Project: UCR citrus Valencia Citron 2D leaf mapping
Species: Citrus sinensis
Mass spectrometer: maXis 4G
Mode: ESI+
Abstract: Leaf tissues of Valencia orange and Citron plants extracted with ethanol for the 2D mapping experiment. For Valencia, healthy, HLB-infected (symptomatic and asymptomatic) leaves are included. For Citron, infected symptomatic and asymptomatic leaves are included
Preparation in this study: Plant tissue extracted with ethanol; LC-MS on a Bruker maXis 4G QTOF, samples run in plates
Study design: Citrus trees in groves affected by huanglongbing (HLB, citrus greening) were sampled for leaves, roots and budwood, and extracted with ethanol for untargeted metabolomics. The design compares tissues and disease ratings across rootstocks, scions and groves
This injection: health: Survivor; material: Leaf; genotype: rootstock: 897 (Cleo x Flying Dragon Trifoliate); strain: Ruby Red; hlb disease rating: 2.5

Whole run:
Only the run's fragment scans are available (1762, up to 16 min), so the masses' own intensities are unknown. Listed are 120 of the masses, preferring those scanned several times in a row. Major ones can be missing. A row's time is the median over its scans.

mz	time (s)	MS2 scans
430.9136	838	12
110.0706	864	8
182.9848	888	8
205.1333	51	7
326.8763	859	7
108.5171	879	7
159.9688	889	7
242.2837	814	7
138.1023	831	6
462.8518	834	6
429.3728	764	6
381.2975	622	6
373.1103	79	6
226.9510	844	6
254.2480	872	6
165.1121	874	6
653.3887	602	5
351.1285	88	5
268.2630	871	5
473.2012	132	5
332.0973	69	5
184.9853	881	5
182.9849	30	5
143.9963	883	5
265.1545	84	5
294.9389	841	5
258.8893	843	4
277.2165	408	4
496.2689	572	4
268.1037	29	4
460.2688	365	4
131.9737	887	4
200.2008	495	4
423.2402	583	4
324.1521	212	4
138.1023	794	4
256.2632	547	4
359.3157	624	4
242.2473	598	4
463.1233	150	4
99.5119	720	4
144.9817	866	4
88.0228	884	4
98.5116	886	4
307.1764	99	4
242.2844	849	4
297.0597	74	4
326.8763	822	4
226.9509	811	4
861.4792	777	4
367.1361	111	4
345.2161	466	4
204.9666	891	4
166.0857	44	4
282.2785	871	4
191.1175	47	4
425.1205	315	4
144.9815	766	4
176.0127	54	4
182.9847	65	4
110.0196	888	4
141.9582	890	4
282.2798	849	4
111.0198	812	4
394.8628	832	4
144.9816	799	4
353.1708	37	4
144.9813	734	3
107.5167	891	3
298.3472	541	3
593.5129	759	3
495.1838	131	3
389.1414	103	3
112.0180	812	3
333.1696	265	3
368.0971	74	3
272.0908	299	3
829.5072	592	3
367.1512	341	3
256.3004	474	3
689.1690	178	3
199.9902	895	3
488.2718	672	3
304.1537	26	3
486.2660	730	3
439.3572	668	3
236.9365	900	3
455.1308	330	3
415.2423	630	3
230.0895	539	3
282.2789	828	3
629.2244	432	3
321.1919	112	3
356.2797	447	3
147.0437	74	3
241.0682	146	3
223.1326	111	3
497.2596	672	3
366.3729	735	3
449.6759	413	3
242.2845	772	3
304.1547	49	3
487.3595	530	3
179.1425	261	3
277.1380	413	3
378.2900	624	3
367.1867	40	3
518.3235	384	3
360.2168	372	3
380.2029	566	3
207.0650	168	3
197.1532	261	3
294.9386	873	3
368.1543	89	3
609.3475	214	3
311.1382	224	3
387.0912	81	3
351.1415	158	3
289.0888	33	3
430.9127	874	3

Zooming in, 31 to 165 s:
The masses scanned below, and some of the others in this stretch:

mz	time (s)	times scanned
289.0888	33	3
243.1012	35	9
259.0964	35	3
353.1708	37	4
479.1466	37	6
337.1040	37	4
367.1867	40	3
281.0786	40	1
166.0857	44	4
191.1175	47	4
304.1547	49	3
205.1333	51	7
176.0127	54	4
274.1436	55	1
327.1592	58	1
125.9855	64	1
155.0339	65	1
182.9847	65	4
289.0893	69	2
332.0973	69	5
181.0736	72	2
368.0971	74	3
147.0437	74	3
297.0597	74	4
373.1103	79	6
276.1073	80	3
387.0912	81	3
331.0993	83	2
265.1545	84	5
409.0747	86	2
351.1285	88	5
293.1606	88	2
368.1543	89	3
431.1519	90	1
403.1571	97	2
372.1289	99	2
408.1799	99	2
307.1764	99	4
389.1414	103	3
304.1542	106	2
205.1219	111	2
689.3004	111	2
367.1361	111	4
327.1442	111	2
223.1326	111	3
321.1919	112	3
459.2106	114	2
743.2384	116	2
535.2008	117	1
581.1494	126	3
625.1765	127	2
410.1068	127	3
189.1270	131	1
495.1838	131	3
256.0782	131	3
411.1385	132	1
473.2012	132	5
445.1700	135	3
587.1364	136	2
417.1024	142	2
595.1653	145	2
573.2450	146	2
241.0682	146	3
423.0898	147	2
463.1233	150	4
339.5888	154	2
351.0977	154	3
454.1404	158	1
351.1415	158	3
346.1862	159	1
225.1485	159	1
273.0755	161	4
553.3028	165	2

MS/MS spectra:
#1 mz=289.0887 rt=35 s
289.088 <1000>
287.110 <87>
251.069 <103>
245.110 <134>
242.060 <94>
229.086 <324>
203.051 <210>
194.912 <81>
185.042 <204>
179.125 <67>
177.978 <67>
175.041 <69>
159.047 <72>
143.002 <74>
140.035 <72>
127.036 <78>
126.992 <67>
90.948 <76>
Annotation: Ion formula C10H18NaO8+; adduct and structure open. A better scan would help confirm this.

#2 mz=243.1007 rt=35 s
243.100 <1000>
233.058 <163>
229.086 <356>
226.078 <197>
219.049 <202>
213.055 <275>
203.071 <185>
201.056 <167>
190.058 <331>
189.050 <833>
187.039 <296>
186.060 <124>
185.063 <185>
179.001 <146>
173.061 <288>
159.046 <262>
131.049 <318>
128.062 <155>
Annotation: Ion formula probably C15H15O3+.

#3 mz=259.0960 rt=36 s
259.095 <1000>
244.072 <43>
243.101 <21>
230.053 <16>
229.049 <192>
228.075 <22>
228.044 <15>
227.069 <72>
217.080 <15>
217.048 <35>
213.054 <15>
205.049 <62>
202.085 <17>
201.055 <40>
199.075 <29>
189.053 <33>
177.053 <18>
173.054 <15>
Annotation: Ion C15H15O4+, likely [M+H]+ of C15H14O4; structure open. (p = 0.85).
Annotated peaks:
  259.095: C15H15O4+ (precursor)
  229.049: C13H9O4+
  227.069: C14H11O3+
  217.048: C12H9O4+
  213.054: C13H9O3+
  205.049: C11H9O4+
  201.055: C12H9O3+
  199.075: C13H11O2+
  189.053: C11H9O3+
  177.053: C10H9O3+
Candidates for C15H14O4 [M+H]+, with the chance of each:
  Xanthoxyletin, COc1c2c(cc3oc(=O)ccc13)OC(C)(C)C=C2 0.24
  5-Methoxyseselin, COc1cc2c(c3oc(=O)ccc13)C=CC(C)(C)O2 0.07
  something else 0.69

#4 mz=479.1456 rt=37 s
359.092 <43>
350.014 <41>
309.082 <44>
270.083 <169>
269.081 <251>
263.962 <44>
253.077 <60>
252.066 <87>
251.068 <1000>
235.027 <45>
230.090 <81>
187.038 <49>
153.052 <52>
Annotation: Ion formula C28H24NaO6+; adduct and structure open. A better scan would help confirm this. (p = 0.97).
Annotated peaks:
  269.081: C16H13O4+
  153.052: C6H10NaO3+

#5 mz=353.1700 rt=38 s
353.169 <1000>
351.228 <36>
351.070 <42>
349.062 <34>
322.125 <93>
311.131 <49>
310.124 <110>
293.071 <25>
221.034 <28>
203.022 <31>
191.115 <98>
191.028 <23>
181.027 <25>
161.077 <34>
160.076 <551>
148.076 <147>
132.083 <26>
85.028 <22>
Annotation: Tentatively CNCCc1c[nH]c2ccc(OC3OC(CO)C(O)C(O)C3O)cc12 or a related isomer (C17H24N2O6, [M+H]+). (p = 0.59).
Annotated peaks:
  353.169: C17H25N2O6+ (precursor)
  322.125: C16H20NO6+
  191.028: C5H7N2O6+
  160.076: C10H10NO+
  148.076: C9H10NO+
  85.028: C4H5O2+

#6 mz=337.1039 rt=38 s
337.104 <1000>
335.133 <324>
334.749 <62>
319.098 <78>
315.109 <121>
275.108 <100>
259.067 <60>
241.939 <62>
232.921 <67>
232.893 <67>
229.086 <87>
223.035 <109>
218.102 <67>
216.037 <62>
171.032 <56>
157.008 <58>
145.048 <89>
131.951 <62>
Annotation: Ion formula probably C16H21N2O2S2+. A better scan would help confirm this.

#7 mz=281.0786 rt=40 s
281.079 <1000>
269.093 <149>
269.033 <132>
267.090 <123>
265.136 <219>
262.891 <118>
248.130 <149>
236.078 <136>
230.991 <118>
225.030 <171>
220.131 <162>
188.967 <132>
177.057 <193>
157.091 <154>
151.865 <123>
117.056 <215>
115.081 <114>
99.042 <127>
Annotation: Ion formula probably C15H14NaO4+. Another ion of the same compound would help confirm this. Much of the strong signal is not assigned to this ion.

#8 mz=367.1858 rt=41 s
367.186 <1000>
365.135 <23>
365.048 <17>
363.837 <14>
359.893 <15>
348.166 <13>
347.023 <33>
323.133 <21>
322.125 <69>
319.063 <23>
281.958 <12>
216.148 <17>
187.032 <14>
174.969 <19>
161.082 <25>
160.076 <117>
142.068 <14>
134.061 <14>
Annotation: Ion C18H27N2O6+, likely [M+H]+ of C18H26N2O6; structure open. A better scan would help confirm this. (p = 0.93).
Annotated peaks:
  367.186: C18H27N2O6+ (precursor)
  322.125: C16H20NO6+
  160.076: C10H10NO+
  134.061: C8H8NO+
Candidates for C18H26N2O6 [M+H]+, with the chance of each:
  CN(C)CCc1c[nH]c2ccc(OC3OC(CO)C(O)C(O)C3O)cc12 0.48
  CN(C)CCc1c[nH]c2cc(OC3OC(CO)C(O)C(O)C3O)ccc12 0.17
  something else 0.35

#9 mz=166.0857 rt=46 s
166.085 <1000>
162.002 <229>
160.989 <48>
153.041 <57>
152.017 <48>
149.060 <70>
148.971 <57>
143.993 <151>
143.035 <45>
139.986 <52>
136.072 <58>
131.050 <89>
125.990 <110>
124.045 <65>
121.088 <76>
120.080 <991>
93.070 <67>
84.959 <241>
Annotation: Likely Phenylalanine, NC(Cc1ccccc1)C(=O)O (C9H11NO2, [M+H]+). (p = 0.86).
Annotated peaks:
  166.085: C9H12NO2+ (precursor)
  149.060: C9H9O2+
  131.050: C9H7O+
  120.080: C8H10N+ phenylalanine immonium
  93.070: C7H9+ (piece *Cc1ccccc1)
Candidates for C9H11NO2 [M+H]+, with the chance of each:
  Phenylalanine, NC(Cc1ccccc1)C(=O)O 0.86
  something else 0.14

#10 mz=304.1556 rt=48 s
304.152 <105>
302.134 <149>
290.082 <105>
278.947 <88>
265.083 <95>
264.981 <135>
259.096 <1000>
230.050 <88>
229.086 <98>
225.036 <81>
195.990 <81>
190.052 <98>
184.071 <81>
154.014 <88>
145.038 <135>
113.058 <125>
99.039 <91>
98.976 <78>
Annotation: Ion formula probably C17H22NO4+. (p = 0.55).
Annotated peaks:
  304.152: C17H22NO4+ (precursor)
  259.096: C15H15O4+
  229.086: C14H13O3+
  154.014: C6H4NO4+
  113.058: C6H9O2+

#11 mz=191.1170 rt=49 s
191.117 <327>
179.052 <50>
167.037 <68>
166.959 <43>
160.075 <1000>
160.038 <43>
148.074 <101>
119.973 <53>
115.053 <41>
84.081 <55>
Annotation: Ion C11H15N2O+, likely [M+H]+ of C11H14N2O; structure open. A better scan would help confirm this. (p = 0.92).
Annotated peaks:
  191.117: C11H15N2O+ (precursor)
  160.075: C10H10NO+
  115.053: C9H7+
  84.081: C5H10N+
Candidates for C11H14N2O [M+H]+, with the chance of each:
  N-Methylserotonin, CNCCc1c[nH]c2ccc(O)cc12 0.22
  Norpsilocin, CNCCc1c[nH]c2cccc(O)c12 0.06
  alline, CN1CCC2(O)c3ccccc3NC12 0.04
  something else 0.68

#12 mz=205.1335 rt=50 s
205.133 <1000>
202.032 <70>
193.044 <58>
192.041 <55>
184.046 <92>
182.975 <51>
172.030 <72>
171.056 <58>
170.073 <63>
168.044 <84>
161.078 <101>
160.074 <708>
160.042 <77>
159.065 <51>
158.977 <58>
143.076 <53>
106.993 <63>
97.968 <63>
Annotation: Ion formula C12H17N2O+; adduct and structure open. A better scan would help confirm this.

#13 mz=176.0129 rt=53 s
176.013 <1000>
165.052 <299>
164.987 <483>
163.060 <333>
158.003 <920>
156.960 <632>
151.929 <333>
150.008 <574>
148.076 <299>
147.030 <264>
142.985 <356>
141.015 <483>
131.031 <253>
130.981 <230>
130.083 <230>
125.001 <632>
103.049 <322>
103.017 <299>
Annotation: Precursor loses H2O to 158.003. No confident formula. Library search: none.

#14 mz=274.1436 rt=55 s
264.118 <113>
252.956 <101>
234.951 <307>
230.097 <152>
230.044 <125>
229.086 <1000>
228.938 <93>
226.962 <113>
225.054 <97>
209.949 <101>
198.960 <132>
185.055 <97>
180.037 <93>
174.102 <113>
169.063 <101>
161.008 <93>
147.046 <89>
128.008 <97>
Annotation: Ion formula probably C16H20NO3+. Much of the strong signal is not assigned to this ion.

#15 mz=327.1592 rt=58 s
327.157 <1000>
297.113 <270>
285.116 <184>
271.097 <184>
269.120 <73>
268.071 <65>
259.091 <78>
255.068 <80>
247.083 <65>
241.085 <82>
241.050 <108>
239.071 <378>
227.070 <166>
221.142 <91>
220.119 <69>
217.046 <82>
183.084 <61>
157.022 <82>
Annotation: Ion formula C20H23O4+; adduct and structure open.

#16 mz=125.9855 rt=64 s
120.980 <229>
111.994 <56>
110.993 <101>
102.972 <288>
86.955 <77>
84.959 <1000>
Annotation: Likely calcium adduct ion: CaC3H4NO2+. (p = 0.65)

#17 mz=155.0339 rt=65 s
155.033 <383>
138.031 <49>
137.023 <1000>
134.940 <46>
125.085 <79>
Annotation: Ion C7H7O4+, likely [M+H]+ of C7H6O4; structure open. (p = 0.77).
Annotated peaks:
  155.033: C7H7O4+ (precursor)
  137.023: C7H5O3+
Candidates for C7H6O4 [M+H]+, with the chance of each:
  2,4-Dihydroxybenzoic acid, O=C(O)c1ccc(O)cc1O 0.11
  3,5-dihydroxybenzoic acid, O=C(O)c1cc(O)cc(O)c1 0.06
  3-acetyl-4-hydroxypyran-2-one, CC(=O)c1c(O)ccoc1=O 0.05
  3,4,5-trihydroxycyclohepta-2,4,6-trien-1-one, O=c1ccc(O)c(O)c(O)c1 0.04
  2,3-Dihydroxybenzoic acid, O=C(O)c1cccc(O)c1O 0.04
  something else 0.70

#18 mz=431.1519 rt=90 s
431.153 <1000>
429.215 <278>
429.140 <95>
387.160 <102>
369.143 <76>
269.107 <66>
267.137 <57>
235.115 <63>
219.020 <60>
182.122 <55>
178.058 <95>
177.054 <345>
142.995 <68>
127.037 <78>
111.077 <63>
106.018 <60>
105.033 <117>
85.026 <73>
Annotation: Ion formula probably C15H23N6O9+. Another ion of the same compound would help confirm this. (p = 0.59).
Annotated peaks:
  431.153: C15H23N6O9+ (precursor)
  387.160: C14H23N6O7+
  269.107: C7H17N4O7+
  267.137: C14H15N6+
  177.054: C10H9O3+
  105.033: C7H5O+

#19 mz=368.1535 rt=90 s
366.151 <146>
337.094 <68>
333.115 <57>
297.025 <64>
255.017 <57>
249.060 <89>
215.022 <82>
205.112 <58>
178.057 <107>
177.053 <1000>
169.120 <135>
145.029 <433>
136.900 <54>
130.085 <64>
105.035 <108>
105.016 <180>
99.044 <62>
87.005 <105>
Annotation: Ion C14H26NO10+, likely [M+NH4]+ of C14H22O10; structure open. A better scan would help confirm this. (p = 0.91).
Annotated peaks:
  333.115: C14H21O9+
  249.060: C9H13O8+
  177.053: C10H9O3+
  145.029: C9H5O2+
  105.035: C7H5O+
  99.044: C5H7O2+

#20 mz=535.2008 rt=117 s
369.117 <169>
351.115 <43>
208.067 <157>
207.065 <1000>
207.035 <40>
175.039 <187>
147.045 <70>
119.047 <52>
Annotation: Ion C23H35O14+, likely [M+H]+ of C23H34O14; structure open. (p = 0.96).
Annotated peaks:
  369.117: C17H21O9+
  351.115: C10H23O13+
  207.065: C11H11O4+
  175.039: C10H7O3+
  147.045: C9H7O2+
Candidates for C23H34O14 [M+H]+, with the chance of each:
  COc1cc(C=CC(=O)OCC2OC(OCC(O)C(O)C(O)C(C)O)C(O)C(O)C2O)cc(OC)c1O (in silico) 0.20
  something else 0.80

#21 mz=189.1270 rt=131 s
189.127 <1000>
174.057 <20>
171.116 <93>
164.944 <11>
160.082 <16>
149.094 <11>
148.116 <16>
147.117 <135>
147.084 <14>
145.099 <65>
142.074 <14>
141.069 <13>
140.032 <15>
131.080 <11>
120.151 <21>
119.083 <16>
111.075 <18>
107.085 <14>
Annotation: Ion formula C13H17O+; adduct and structure open. (p = 0.92).
Annotated peaks:
  189.127: C13H17O+ (precursor)
  171.116: C13H15+
  147.117: C11H15+
  141.069: C11H9+
  107.085: C8H11+
Candidates for C13H16O [M+H]+, with the chance of each:
  3-methyldodeca-2,4,6,8,10-pentaenal, CC=CC=CC=CC=CC(C)=CC=O 0.05
  4-(2,3,4-trimethylphenyl)but-3-en-2-one, CC(=O)C=Cc1ccc(C)c(C)c1C 0.05
  4-(2,3,5-trimethylphenyl)but-3-en-2-one, CC(=O)C=Cc1cc(C)cc(C)c1C 0.04
  something else 0.86

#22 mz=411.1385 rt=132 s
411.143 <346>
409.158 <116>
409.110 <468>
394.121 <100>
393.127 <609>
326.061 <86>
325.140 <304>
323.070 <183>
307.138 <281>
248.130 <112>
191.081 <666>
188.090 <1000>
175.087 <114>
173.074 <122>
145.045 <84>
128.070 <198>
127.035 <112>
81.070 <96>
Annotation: Precursor loses H2O to 393.127, C3H2O3 to 325.140. Low-mass fragments fit 81.070 C6H9+. No confident formula. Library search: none.

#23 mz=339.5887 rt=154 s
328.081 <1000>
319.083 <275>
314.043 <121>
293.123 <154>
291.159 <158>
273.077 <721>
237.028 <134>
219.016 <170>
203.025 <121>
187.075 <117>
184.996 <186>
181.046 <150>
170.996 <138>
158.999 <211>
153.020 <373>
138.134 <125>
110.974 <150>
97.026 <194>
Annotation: No confident formula. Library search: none.

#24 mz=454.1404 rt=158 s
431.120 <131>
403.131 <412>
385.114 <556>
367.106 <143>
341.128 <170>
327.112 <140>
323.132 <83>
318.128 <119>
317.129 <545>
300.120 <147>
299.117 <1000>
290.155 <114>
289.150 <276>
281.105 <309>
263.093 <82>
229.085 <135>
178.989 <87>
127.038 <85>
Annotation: Ranked ion formulas (unconfirmed): C17H28NO11S+, score 0.09. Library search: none.

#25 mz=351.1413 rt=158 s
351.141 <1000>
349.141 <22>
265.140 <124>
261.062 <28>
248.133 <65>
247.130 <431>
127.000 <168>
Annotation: Ion C16H24NaO7+, likely [M+Na]+ of C16H24O7; structure open. (p = 0.88).
Annotated peaks:
  351.141: C16H24NaO7+ (precursor)
  265.140: C13H22NaO4+
  127.000: C3H4NaO4+

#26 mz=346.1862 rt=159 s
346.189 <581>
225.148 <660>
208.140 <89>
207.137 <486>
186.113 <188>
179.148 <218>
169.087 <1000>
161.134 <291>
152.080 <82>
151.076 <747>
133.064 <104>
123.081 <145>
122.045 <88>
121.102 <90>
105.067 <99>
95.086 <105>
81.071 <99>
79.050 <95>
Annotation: Elutes with scan 25, and the two masses fit one molecule, C16H24O7, as [M+Na]+ there and [M+NH4]+ here. Without that clue: Low-mass fragments fit 123.081 C8H11O+, 121.102 C9H13+, 95.086 C7H11+, 81.071 C6H9+. No confident formula. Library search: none.

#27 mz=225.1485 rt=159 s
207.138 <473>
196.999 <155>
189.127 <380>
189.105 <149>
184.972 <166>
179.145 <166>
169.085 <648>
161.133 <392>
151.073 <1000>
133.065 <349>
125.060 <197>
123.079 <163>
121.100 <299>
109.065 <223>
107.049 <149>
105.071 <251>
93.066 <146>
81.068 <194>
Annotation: Ion formula C13H21O3+; adduct and structure open. A better scan would help confirm this.

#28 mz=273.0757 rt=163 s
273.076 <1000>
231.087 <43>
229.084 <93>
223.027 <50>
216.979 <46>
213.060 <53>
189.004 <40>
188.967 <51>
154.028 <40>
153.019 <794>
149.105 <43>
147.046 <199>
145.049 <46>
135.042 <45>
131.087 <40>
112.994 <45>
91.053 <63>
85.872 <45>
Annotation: Ion C15H13O5+, likely [M+H]+ of C15H12O5; structure open. (p = 0.83).
Annotated peaks:
  273.076: C15H13O5+ (precursor)
  229.084: C14H13O3+
  153.019: C7H5O4+
  91.053: C7H7+
Candidates for C15H12O5 [M+H]+, with the chance of each:
  naringenin, O=C1CC(c2ccc(O)cc2)Oc2cc(O)cc(O)c21 0.22
  Naringenin chalcone, O=C(C=Cc1ccc(O)cc1)c1c(O)cc(O)cc1O 0.04
  O=C(C=Cc1ccc(O)cc1)c1c(O)ccc(O)c1O 0.04
  something else 0.70

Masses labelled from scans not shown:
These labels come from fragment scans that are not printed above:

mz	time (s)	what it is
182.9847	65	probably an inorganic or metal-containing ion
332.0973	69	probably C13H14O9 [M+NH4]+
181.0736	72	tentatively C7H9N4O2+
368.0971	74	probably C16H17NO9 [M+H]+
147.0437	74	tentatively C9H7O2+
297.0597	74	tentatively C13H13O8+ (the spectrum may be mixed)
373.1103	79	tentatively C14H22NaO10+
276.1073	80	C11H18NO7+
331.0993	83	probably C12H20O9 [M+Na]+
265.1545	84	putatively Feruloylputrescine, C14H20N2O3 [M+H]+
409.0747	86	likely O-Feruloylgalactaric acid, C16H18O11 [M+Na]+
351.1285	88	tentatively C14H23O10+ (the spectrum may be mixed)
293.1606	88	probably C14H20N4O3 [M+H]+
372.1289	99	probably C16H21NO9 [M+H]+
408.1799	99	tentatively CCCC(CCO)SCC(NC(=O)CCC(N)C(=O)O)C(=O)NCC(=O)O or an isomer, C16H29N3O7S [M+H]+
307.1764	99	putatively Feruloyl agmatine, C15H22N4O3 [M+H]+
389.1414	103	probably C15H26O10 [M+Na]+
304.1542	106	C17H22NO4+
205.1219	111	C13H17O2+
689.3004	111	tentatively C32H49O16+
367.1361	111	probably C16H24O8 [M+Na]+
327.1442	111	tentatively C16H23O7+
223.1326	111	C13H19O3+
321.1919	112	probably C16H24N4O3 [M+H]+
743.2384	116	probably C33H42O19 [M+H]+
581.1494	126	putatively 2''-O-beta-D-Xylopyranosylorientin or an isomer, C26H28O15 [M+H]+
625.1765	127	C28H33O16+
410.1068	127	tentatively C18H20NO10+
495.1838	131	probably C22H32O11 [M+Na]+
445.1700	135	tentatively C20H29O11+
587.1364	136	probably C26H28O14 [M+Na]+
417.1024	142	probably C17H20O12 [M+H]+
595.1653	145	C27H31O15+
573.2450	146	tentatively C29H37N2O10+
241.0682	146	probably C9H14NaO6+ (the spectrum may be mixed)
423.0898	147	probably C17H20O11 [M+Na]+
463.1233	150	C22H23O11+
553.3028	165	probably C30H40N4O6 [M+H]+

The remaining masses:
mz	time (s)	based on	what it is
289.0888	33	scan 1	probably C10H18NaO8+
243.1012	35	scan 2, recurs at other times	tentatively C15H15O3+ (perhaps background, or a peak's tail)
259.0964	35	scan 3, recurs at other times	probably C15H14O4 [M+H]+ (perhaps background, or a peak's tail)
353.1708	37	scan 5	tentatively CNCCc1c[nH]c2ccc(OC3OC(CO)C(O)C(O)C3O)cc12 or an isomer, C17H24N2O6 [M+H]+
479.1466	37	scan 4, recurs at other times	probably C28H24NaO6+ (perhaps background, or a peak's tail)
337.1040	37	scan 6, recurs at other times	tentatively C16H21N2O2S2+ (perhaps background, or a peak's tail)
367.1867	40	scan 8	probably C18H26N2O6 [M+H]+
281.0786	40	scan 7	tentatively C15H14NaO4+ (the spectrum may be mixed)
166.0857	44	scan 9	likely Phenylalanine, C9H11NO2 [M+H]+
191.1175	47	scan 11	probably C11H14N2O [M+H]+
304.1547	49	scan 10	tentatively C17H22NO4+
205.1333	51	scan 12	probably C12H17N2O+
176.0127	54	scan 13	no label
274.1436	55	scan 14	tentatively C16H20NO3+ (the spectrum may be mixed)
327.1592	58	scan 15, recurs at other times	probably C20H23O4+ (perhaps background, or a peak's tail)
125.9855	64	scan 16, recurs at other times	probably a calcium adduct ion (perhaps background, or a peak's tail)
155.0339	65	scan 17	probably C7H6O4 [M+H]+
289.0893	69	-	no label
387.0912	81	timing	probably [M+H]+ of the molecule that gives 409.0747 (likely O-Feruloylgalactaric acid)
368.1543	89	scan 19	probably C14H22O10 [M+NH4]+
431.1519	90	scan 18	tentatively C15H23N6O9+
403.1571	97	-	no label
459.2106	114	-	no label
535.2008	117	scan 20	probably C23H34O14 [M+H]+
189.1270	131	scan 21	C13H17O+
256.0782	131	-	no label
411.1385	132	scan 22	no label
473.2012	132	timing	probably [M+H]+ of the molecule that gives 495.1838 (C22H32O11)
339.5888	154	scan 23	no label
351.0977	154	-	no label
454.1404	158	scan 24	no label
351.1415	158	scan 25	probably C16H24O7 [M+Na]+
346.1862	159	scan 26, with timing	probably [M+NH4]+ of the molecule that gives 351.1415 (C16H24O7)
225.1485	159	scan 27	probably C13H21O3+
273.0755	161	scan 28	probably C15H12O5 [M+H]+

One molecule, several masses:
- At 86 s, 2 masses probably come from one molecule, likely O-Feruloylgalactaric acid (C16H18O11): 409.0747 [M+Na]+ and 387.0912 [M+H]+.
- At 131 s, 2 masses probably come from one molecule, C22H32O11: 495.1838 [M+Na]+ and 473.2012 [M+H]+.
- At 158 s, 2 masses probably come from one molecule, C16H24O7: 351.1415 [M+Na]+ and 346.1862 [M+NH4]+.